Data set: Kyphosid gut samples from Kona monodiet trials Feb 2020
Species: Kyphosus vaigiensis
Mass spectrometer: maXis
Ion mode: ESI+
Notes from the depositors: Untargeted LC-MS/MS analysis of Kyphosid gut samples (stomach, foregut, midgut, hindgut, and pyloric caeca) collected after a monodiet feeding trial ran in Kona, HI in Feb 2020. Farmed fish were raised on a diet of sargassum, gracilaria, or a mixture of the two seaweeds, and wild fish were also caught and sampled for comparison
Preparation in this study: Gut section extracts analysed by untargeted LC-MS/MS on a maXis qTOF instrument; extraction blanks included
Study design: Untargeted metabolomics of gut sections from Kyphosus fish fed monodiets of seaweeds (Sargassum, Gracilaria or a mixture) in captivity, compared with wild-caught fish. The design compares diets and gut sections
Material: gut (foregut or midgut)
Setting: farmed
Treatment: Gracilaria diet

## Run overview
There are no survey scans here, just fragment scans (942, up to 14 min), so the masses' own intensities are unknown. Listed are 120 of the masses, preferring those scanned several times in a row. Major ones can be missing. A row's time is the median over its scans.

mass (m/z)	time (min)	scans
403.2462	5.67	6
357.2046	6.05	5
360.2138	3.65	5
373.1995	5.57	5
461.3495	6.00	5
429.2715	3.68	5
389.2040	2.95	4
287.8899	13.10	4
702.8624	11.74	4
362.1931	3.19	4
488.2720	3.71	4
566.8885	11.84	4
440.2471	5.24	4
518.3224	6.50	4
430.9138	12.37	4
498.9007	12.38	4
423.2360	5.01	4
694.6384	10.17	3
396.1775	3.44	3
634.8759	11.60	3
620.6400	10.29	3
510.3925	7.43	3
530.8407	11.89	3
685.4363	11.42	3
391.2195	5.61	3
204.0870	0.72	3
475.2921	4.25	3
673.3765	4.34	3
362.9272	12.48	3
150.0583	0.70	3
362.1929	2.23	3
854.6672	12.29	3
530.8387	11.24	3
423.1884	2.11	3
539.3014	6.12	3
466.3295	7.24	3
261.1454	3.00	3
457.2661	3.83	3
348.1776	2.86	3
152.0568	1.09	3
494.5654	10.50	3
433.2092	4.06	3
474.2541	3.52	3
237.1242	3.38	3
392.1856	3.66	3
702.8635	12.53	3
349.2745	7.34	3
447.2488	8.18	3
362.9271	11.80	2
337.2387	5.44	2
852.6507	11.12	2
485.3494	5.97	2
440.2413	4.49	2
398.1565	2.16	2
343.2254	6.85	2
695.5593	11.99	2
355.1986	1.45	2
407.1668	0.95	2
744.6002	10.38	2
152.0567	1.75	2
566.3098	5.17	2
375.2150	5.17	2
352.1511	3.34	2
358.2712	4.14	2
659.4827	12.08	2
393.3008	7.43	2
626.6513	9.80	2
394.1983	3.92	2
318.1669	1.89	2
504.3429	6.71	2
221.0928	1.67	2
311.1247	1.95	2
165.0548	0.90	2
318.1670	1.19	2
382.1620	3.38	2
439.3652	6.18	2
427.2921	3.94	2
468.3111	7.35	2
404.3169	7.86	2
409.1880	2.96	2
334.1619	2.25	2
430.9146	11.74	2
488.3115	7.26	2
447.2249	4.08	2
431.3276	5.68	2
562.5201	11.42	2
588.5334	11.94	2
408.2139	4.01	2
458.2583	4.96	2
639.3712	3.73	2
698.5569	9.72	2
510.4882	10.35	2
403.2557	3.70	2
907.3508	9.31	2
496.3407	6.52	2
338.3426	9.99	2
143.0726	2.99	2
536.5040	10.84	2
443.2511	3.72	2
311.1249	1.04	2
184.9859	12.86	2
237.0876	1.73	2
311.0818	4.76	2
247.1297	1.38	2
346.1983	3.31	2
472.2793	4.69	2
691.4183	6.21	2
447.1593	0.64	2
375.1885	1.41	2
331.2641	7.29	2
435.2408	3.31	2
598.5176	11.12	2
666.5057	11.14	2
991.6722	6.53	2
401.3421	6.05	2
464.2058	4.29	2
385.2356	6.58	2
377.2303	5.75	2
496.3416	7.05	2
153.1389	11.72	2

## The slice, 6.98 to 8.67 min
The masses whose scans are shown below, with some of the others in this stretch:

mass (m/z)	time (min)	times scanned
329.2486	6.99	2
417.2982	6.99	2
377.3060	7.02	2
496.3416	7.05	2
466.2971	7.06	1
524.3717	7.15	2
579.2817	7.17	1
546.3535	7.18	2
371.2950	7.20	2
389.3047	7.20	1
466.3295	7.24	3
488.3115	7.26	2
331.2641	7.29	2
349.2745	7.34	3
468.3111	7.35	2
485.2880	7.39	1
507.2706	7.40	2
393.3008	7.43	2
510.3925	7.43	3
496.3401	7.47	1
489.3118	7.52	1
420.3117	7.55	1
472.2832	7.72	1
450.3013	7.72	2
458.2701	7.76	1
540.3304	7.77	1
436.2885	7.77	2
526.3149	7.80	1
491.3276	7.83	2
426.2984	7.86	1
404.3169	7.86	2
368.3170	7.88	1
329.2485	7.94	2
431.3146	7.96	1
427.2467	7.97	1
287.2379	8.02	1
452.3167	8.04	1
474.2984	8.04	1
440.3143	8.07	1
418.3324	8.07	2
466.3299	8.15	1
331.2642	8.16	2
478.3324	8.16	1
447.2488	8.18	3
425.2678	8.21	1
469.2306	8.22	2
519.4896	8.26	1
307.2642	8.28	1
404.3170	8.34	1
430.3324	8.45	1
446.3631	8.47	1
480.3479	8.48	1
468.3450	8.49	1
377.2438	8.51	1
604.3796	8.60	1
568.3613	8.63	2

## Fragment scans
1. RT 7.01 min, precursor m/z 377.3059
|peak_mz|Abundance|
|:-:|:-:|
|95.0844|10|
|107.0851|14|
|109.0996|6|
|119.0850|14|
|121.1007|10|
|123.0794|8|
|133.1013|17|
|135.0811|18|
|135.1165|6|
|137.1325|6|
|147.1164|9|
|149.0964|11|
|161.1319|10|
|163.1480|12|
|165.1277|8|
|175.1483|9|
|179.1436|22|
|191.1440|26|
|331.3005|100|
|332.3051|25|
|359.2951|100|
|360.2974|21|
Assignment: Ion C24H41O3+, likely [M+H]+ of C24H40O3; structure open. (p = 0.71).
Peak formulas, by exact mass: 95.0844: C7H11+; 107.0851: C8H11+; 119.0850: C9H11+; 121.1007: C9H13+; 123.0794: C8H11O+; 133.1013: C10H13+; 135.0811: C9H11O+; 135.1165: C10H15+; 137.1325: C10H17+; 147.1164: C11H15+; 149.0964: C10H13O+; 161.1319: C12H17+; 163.1480: C12H19+; 165.1277: C11H17O+; 175.1483: C13H19+; 179.1436: C12H19O+; 359.2951: C24H39O2+
Ranked candidates for C24H40O3 [M+H]+: 0.12 CCCCCc1oc(C=CCCCCCCCCCCC(=O)O)c(C)c1C (in silico); 0.88 none of these

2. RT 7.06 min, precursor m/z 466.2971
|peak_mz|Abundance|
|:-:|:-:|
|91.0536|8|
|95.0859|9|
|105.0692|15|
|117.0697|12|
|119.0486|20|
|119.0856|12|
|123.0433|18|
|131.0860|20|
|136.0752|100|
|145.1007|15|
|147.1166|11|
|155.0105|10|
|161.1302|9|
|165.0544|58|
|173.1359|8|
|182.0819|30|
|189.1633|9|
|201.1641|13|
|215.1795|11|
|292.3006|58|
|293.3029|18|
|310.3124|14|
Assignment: Likely the lipid FA 20:5 amide of tyrosine (C29H39NO4, [M+H]+). (p = 0.73).
Peak formulas, by exact mass: 91.0536: C7H7+; 95.0859: C7H11+; 105.0692: C8H9+; 117.0697: C9H9+; 119.0486: C8H7O+; 119.0856: C9H11+; 123.0433: C7H7O2+; 131.0860: C10H11+; 136.0752: C8H10NO+; 145.1007: C11H13+; 147.1166: C11H15+; 165.0544: C9H9O3+; 189.1633: C14H21+; 201.1641: C15H21+; 215.1795: C16H23+

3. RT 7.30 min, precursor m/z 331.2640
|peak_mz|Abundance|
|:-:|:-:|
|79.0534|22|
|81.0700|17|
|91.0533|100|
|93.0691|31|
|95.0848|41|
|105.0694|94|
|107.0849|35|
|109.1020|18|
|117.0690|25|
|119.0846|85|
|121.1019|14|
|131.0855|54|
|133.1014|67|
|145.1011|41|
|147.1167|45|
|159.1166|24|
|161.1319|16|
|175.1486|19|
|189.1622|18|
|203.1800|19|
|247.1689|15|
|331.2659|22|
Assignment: Ion C22H35O2+, likely [M+H]+ of C22H34O2; structure open. (p = 0.80).
Peak formulas, by exact mass: 79.0534: C6H7+; 81.0700: C6H9+; 91.0533: C7H7+; 93.0691: C7H9+; 95.0848: C7H11+; 105.0694: C8H9+; 107.0849: C8H11+; 117.0690: C9H9+; 119.0846: C9H11+; 121.1019: C9H13+; 131.0855: C10H11+; 133.1014: C10H13+; 145.1011: C11H13+; 147.1167: C11H15+; 159.1166: C12H15+; 161.1319: C12H17+; 175.1486: C13H19+; 247.1689: C16H23O2+; 331.2659: precursor

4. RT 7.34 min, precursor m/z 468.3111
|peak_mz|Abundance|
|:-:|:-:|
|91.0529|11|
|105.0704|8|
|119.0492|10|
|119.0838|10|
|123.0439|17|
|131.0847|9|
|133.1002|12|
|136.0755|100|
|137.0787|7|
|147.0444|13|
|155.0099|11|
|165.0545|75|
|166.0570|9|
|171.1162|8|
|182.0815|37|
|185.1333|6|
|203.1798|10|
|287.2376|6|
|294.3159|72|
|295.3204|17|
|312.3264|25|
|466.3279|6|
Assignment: Tentatively the lipid FA 20:4 amide of tyrosine (C29H41NO4, [M+H]+). (p = 0.67).
Peak formulas, by exact mass: 105.0704: C8H9+; 119.0492: C8H7O+; 123.0439: C7H7O2+; 131.0847: C10H11+; 133.1002: C10H13+; 136.0755: C8H10NO+; 147.0444: C9H7O2+; 165.0545: C9H9O3+; 171.1162: C13H15+; 182.0815: C9H12NO3+; 203.1798: C15H23+; 287.2376: C20H31O+

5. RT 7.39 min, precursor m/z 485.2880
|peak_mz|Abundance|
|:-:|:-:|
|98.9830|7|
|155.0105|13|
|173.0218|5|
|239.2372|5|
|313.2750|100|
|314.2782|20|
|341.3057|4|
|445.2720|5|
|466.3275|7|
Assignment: Ion formula C22H46O9P+; adduct and structure open. This ion alone may not settle the call.

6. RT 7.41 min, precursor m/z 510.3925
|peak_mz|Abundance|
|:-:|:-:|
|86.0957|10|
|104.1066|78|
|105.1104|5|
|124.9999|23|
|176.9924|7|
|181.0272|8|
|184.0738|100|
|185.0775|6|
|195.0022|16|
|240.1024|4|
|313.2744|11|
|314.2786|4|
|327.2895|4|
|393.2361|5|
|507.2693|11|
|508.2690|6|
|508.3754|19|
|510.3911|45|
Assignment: Likely the lipid LPC O-18:0 (C26H56NO6P, [M+H]+). (p = 0.73).
Peak formulas, by exact mass: 86.0957: C5H12N+; 104.1066: C5H14NO+; 124.9999: C2H6O4P+; 184.0738: C5H15NO4P+; 313.2744: C19H37O3+; 327.2895: C20H39O3+; 510.3911: precursor

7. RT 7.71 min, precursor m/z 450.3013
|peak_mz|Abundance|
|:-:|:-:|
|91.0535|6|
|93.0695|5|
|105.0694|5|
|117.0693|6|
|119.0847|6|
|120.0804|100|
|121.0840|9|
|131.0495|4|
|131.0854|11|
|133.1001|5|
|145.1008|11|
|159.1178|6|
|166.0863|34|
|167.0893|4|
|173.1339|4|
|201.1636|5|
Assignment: FA 20:5 amide of phenylalanine, C29H39NO3, [M+H]+ (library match).
Peak formulas, by exact mass: 91.0535: C7H7+; 93.0695: C7H9+; 105.0694: C8H9+; 117.0693: C9H9+; 119.0847: C9H11+; 120.0804: C8H10N+; 131.0495: C9H7O+; 131.0854: C10H11+; 133.1001: C10H13+; 145.1008: C11H13+; 166.0863: C9H12NO2+; 201.1636: C15H21+

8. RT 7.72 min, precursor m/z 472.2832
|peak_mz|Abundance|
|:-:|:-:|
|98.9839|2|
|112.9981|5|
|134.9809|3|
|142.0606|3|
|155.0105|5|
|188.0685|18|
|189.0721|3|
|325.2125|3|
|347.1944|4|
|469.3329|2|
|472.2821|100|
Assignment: Comes out with scan 7, and the two masses fit one molecule, C29H39NO3, as [M+H]+ there and [M+Na]+ here. Tentatively the lipid FA 20:5 amide of phenylalanine (C29H39NO3, [M+Na]+). This ion alone may not settle the call. (p = 0.64).
Peak formulas, by exact mass: 188.0685: C9H11NNaO2+; 325.2125: C20H30NaO2+; 472.2821: precursor

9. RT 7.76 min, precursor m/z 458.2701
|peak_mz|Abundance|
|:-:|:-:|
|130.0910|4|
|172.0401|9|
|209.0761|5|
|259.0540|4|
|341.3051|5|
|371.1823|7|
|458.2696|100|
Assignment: Ion formula C25H41NNaO3S+; adduct and structure open. This scan alone may not settle the call.

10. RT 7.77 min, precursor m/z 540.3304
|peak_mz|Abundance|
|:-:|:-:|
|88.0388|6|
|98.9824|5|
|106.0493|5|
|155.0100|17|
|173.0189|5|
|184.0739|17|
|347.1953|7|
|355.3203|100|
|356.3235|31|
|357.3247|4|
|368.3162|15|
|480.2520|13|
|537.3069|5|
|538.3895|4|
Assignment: Likely the lipid LPS 19:0 (C25H50NO9P, [M+H]+). (p = 0.88).
Peak formulas, by exact mass: 88.0388: C3H6NO2+; 106.0493: C3H8NO3+; 155.0100: C3H8O5P+; 184.0739: C5H15NO4P+; 355.3203: C22H43O3+; 368.3162: C22H42NO3+

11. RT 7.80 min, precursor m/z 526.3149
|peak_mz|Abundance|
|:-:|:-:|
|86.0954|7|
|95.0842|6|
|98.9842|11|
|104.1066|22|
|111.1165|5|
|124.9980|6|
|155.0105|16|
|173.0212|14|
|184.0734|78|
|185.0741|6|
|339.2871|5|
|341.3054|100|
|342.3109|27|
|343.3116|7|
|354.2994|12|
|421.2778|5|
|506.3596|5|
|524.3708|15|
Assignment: Tentatively the lipid LPS 18:0 (C24H48NO9P, [M+H]+). (p = 0.57).
Peak formulas, by exact mass: 86.0954: C5H12N+; 98.9842: H4O4P+; 104.1066: C5H14NO+; 111.1165: C8H15+; 155.0105: C3H8O5P+; 173.0212: C3H10O6P+; 184.0734: C5H15NO4P+; 339.2871: C21H39O3+; 341.3054: C21H41O3+; 354.2994: C21H40NO3+

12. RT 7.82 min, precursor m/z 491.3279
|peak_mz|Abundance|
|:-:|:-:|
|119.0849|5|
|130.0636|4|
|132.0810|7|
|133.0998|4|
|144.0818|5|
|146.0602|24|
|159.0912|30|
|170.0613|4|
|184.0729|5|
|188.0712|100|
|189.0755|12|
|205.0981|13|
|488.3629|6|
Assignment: Tentative composition C31H43N2O3+. This scan alone may not settle the call.

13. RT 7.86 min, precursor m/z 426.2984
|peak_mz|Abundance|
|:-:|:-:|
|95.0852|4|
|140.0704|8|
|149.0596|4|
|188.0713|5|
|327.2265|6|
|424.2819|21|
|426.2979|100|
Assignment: Ion formula C25H41NNaO3+; adduct and structure open. This ion alone may not settle the call.

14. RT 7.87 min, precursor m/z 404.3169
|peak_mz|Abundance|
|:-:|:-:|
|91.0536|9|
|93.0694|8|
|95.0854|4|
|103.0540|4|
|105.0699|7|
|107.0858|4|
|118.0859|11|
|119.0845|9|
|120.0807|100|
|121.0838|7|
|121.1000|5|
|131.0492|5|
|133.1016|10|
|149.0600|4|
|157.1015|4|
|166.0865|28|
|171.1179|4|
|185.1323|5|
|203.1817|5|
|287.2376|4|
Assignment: [M+H]+ of C25H41NO3. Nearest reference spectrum Phe-C16:0, CCCCCCCCCCCCCCCC(=O)NC(Cc1ccccc1)C(=O)O; the fit is partial, so an isomer is as likely. The isomer FA 16:0 amide of phenylalanine fits about as well.
Peak formulas, by exact mass: 118.0859: C5H12NO2+; 119.0845: C9H11+; 120.0807: C8H10N+; 121.1000: C9H13+; 131.0492: C9H7O+; 166.0865: C9H12NO2+

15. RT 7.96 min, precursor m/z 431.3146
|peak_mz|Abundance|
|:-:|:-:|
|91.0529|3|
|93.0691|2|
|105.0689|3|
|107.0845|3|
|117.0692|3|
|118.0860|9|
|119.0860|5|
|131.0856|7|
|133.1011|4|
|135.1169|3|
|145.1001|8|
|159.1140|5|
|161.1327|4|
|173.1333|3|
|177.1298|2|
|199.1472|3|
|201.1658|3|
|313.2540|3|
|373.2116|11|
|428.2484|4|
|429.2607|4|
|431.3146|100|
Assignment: Low-mass fragments fit 161.1327 C12H17+, 145.1001 C11H13+, 135.1169 C10H15+, 133.1011 C10H13+, 131.0856 C10H11+, 119.0860 C9H11+, 118.0860 C5H12NO2+, 117.0692 C9H9+, 107.0845 C8H11+, 105.0689 C8H9+, 93.0691 C7H9+. No formula scored well. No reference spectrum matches.

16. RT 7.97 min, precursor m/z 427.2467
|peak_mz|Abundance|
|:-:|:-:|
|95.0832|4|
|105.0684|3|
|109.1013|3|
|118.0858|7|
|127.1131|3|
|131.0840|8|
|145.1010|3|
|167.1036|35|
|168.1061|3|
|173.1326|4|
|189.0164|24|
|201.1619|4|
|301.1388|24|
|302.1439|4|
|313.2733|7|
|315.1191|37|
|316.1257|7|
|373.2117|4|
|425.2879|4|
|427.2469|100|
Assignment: Tentative composition C24H36NaO5+. This scan alone may not settle the call.

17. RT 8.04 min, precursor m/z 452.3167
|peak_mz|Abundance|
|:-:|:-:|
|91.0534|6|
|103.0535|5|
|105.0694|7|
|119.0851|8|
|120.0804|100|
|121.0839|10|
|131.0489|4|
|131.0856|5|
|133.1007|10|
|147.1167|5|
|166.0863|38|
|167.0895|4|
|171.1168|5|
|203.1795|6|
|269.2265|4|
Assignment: [M+H]+ of FA 20:4 amide of phenylalanine, C29H41NO3; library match, given at the level the spectrum supports.
Peak formulas, by exact mass: 91.0534: C7H7+; 103.0535: C8H7+; 105.0694: C8H9+; 119.0851: C9H11+; 120.0804: C8H10N+; 131.0489: C9H7O+; 131.0856: C10H11+; 133.1007: C10H13+; 147.1167: C11H15+; 166.0863: C9H12NO2+; 171.1168: C13H15+; 203.1795: C15H23+; 269.2265: C20H29+

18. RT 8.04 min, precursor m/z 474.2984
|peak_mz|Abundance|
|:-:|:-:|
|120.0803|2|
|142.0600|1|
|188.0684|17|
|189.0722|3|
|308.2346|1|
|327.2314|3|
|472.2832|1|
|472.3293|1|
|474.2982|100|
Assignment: Appears at about the same time as scan 17, and the two masses fit one molecule, C29H41NO3, as [M+H]+ there and [M+Na]+ here. Tentatively the lipid FA 20:4 amide of phenylalanine (C29H41NO3, [M+Na]+). (p = 0.69).
Peak formulas, by exact mass: 120.0803: C8H10N+; 188.0684: C9H11NNaO2+; 308.2346: C20H31NNa+; 327.2314: C22H31O2+; 474.2982: precursor

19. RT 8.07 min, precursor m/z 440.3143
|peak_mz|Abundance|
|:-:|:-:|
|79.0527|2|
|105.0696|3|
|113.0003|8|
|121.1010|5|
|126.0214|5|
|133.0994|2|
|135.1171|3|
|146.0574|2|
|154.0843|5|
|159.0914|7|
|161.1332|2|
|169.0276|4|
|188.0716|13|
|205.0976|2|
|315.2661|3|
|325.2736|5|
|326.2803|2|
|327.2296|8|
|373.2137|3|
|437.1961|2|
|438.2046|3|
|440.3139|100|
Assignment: Ion C26H43NNaO3+, likely [M+Na]+ of C26H43NO3; structure open. (p = 0.90). Likely class: Carboxylic acids and derivatives. This ion alone may not settle the call.
Peak formulas, by exact mass: 105.0696: C8H9+; 121.1010: C9H13+; 135.1171: C10H15+; 146.0574: C7H9NNaO+; 154.0843: C6H13NNaO2+; 325.2736: C20H37O3+; 326.2803: C21H37NNa+; 440.3139: precursor

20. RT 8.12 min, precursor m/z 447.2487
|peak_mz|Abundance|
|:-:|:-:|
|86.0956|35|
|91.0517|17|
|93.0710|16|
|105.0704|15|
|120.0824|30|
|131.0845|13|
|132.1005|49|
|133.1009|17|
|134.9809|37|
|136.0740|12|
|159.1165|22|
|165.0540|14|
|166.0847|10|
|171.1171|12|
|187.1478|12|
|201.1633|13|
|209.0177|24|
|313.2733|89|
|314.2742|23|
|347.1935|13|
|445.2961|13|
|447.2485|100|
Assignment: Low-mass fragments fit 171.1171 C13H15+, 159.1165 C12H15+, 133.1009 C10H13+, 131.0845 C10H11+, 105.0704 C8H9+, 86.0956 C5H12N+. No formula scored well. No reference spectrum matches.

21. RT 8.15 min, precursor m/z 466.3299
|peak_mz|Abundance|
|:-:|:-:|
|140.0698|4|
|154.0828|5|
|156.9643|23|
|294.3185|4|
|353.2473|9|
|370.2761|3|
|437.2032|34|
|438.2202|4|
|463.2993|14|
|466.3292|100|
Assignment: Ion formula C28H45NNaO3+; adduct and structure open. This ion alone may not settle the call.

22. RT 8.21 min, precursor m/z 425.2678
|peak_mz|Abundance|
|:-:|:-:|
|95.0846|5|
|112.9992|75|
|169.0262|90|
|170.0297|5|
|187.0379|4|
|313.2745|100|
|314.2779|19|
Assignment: Ion formula C20H42O7P+; adduct and structure open. (p = 1.00). Likely class: Glycerophospholipids.
Peak formulas, by exact mass: 95.0846: C7H11+; 112.9992: CH6O4P+; 169.0262: C4H10O5P+

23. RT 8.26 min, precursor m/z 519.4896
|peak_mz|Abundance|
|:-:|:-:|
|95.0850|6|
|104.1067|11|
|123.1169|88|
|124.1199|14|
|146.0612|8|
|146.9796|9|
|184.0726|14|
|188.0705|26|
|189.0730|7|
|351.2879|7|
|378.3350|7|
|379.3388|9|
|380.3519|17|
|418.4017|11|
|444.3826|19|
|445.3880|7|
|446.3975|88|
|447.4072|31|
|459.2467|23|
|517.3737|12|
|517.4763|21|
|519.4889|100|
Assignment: Ion C33H63N2O2+, likely [M+H]+ of C33H62N2O2; structure open. (p = 0.80).
Peak formulas, by exact mass: 95.0850: C7H11+; 104.1067: C5H14NO+; 123.1169: C9H15+; 378.3350: C24H44NO2+; 380.3519: C24H46NO2+; 418.4017: C28H52NO+; 446.3975: C29H52NO2+; 447.4072: C29H53NO2+•; 519.4889: precursor
Ranked candidates for C33H62N2O2 [M+H]+: 0.19 CCCCCCCCCCCCCCCCCCCCC1CC(=O)N(C2CC(C)(C)NC(C)(C)C2)C1=O (in silico); 0.07 CCCCCCCCCCC1(CCCCCCCCCC)CC(=O)N(C2CC(C)(C)NC(C)(C)C2)C1=O; 0.74 none of these

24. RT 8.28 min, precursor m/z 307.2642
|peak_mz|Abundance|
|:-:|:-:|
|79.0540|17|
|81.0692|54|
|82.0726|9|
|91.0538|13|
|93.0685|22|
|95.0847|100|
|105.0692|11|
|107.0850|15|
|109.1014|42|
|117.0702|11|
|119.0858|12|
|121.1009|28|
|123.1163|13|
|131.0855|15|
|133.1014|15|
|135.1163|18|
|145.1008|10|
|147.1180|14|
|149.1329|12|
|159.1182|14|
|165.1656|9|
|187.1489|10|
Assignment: Ion C20H35O2+, likely [M+H]+ of C20H34O2; structure open. (p = 0.94).
Peak formulas, by exact mass: 79.0540: C6H7+; 81.0692: C6H9+; 91.0538: C7H7+; 95.0847: C7H11+; 105.0692: C8H9+; 107.0850: C8H11+; 109.1014: C8H13+; 117.0702: C9H9+; 119.0858: C9H11+; 121.1009: C9H13+; 123.1163: C9H15+; 131.0855: C10H11+; 133.1014: C10H13+; 135.1163: C10H15+; 145.1008: C11H13+; 149.1329: C11H17+

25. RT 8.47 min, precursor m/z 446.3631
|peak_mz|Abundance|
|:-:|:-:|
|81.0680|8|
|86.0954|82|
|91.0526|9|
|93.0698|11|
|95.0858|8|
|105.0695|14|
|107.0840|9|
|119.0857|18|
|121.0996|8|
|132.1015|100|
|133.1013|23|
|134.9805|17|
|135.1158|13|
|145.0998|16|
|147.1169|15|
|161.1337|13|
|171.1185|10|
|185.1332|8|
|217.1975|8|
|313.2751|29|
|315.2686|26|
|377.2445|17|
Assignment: FA 22:4 amide of leucine, C28H47NO3, [M+H]+ (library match).
Peak formulas, by exact mass: 86.0954: C5H12N+; 93.0698: C7H9+; 95.0858: C7H11+; 105.0695: C8H9+; 119.0857: C9H11+; 132.1015: C6H14NO2+; 133.1013: C10H13+; 135.1158: C10H15+; 147.1169: C11H15+; 315.2686: C22H35O+

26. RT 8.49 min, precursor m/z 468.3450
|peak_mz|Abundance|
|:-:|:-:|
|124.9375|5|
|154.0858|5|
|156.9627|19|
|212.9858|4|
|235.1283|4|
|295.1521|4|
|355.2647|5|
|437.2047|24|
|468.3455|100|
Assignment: Elutes with scan 25, and the two masses fit one molecule, C28H47NO3, as [M+H]+ there and [M+Na]+ here. That would make the ion C28H47NNaO3+.

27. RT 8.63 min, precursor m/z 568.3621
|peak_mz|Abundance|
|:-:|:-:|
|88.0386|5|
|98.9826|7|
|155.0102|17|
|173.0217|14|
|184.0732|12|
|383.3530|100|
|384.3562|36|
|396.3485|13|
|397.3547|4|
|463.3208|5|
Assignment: Ion formula C27H55NO9P+; adduct and structure open.

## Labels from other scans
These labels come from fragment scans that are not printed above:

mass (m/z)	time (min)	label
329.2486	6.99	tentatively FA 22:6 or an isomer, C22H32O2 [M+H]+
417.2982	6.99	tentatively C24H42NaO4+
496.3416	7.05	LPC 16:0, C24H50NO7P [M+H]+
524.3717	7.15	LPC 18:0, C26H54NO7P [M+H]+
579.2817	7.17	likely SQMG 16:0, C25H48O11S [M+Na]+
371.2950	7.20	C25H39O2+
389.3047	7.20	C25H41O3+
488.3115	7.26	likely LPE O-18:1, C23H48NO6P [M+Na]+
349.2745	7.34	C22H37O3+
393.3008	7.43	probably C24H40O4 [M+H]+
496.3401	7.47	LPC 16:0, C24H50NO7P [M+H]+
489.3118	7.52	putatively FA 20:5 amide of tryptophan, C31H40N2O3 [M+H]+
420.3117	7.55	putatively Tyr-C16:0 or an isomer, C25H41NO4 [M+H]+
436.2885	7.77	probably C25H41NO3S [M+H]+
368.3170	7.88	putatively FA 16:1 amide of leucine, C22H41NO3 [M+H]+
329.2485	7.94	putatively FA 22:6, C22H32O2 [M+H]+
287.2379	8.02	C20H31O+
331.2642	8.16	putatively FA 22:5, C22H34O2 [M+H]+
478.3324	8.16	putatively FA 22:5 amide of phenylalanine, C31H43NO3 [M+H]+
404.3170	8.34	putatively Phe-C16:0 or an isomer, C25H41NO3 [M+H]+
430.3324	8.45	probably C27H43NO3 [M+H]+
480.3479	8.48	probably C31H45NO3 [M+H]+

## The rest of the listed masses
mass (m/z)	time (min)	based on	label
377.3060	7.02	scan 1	probably C24H40O3 [M+H]+
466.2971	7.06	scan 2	likely FA 20:5 amide of tyrosine, C29H39NO4 [M+H]+
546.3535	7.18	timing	probably [M+Na]+ of the molecule that gives 524.3717 (LPC 18:0)
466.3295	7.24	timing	probably [M+H]+ of the molecule that gives 488.3115 (likely LPE O-18:1)
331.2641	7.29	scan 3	probably C22H34O2 [M+H]+
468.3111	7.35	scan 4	tentatively FA 20:4 amide of tyrosine, C29H41NO4 [M+H]+
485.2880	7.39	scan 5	probably C22H46O9P+
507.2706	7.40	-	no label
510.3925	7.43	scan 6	likely LPC O-18:0, C26H56NO6P [M+H]+
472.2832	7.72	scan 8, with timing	probably [M+Na]+ of the molecule that gives 450.3013 (putatively FA 20:5 amide of phenylalanine)
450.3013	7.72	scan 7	putatively FA 20:5 amide of phenylalanine, C29H39NO3 [M+H]+
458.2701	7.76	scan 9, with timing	probably [M+Na]+ of the molecule that gives 436.2885 (C25H41NO3S)
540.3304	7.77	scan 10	likely LPS 19:0, C25H50NO9P [M+H]+
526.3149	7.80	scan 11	tentatively LPS 18:0, C24H48NO9P [M+H]+
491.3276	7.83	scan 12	tentatively C31H43N2O3+
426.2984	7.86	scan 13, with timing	probably [M+Na]+ of the molecule that gives 404.3169 (tentatively Phe-C16:0 or an isomer)
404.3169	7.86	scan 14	tentatively Phe-C16:0 or an isomer, C25H41NO3 [M+H]+
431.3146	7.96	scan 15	no label
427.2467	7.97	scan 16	tentatively C24H36NaO5+
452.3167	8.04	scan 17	putatively FA 20:4 amide of phenylalanine, C29H41NO3 [M+H]+
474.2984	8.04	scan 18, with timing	probably [M+Na]+ of the molecule that gives 452.3167 (putatively FA 20:4 amide of phenylalanine)
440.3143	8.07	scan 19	probably C26H43NO3 [M+Na]+
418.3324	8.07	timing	probably [M+H]+ of the molecule that gives 440.3143 (C26H43NO3)
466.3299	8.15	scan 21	probably C28H45NNaO3+
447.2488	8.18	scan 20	no label
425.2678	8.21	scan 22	C20H42O7P+
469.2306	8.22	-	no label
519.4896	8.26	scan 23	probably C33H62N2O2 [M+H]+
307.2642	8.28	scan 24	probably C20H34O2 [M+H]+
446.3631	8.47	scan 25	putatively FA 22:4 amide of leucine, C28H47NO3 [M+H]+
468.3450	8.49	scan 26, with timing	probably [M+Na]+ of the molecule that gives 446.3631 (putatively FA 22:4 amide of leucine)
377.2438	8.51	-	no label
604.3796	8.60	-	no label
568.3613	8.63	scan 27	probably C27H55NO9P+

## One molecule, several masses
- At 7.15 min, 2 masses probably come from one molecule, LPC 18:0 (C26H54NO7P): 524.3717 [M+H]+ and 546.3535 [M+Na]+.
- At 7.26 min, 2 masses probably come from one molecule, likely LPE O-18:1 (C23H48NO6P): 488.3115 [M+Na]+ and 466.3295 [M+H]+.
- At 7.72 min, 2 masses probably come from one molecule, putatively FA 20:5 amide of phenylalanine (C29H39NO3): 450.3013 [M+H]+ and 472.2832 [M+Na]+.
- At 7.77 min, 2 masses probably come from one molecule, C25H41NO3S: 436.2885 [M+H]+ and 458.2701 [M+Na]+.
- At 7.86 min, 2 masses probably come from one molecule, tentatively Phe-C16:0 or an isomer (C25H41NO3): 404.3169 [M+H]+ and 426.2984 [M+Na]+.
- At 8.04 min, 2 masses probably come from one molecule, putatively FA 20:4 amide of phenylalanine (C29H41NO3): 452.3167 [M+H]+ and 474.2984 [M+Na]+.
- At 8.07 min, 2 masses probably come from one molecule, C26H43NO3: 440.3143 [M+Na]+ and 418.3324 [M+H]+.
- At 8.47 min, 2 masses probably come from one molecule, putatively FA 22:4 amide of leucine (C28H47NO3): 446.3631 [M+H]+ and 468.3450 [M+Na]+.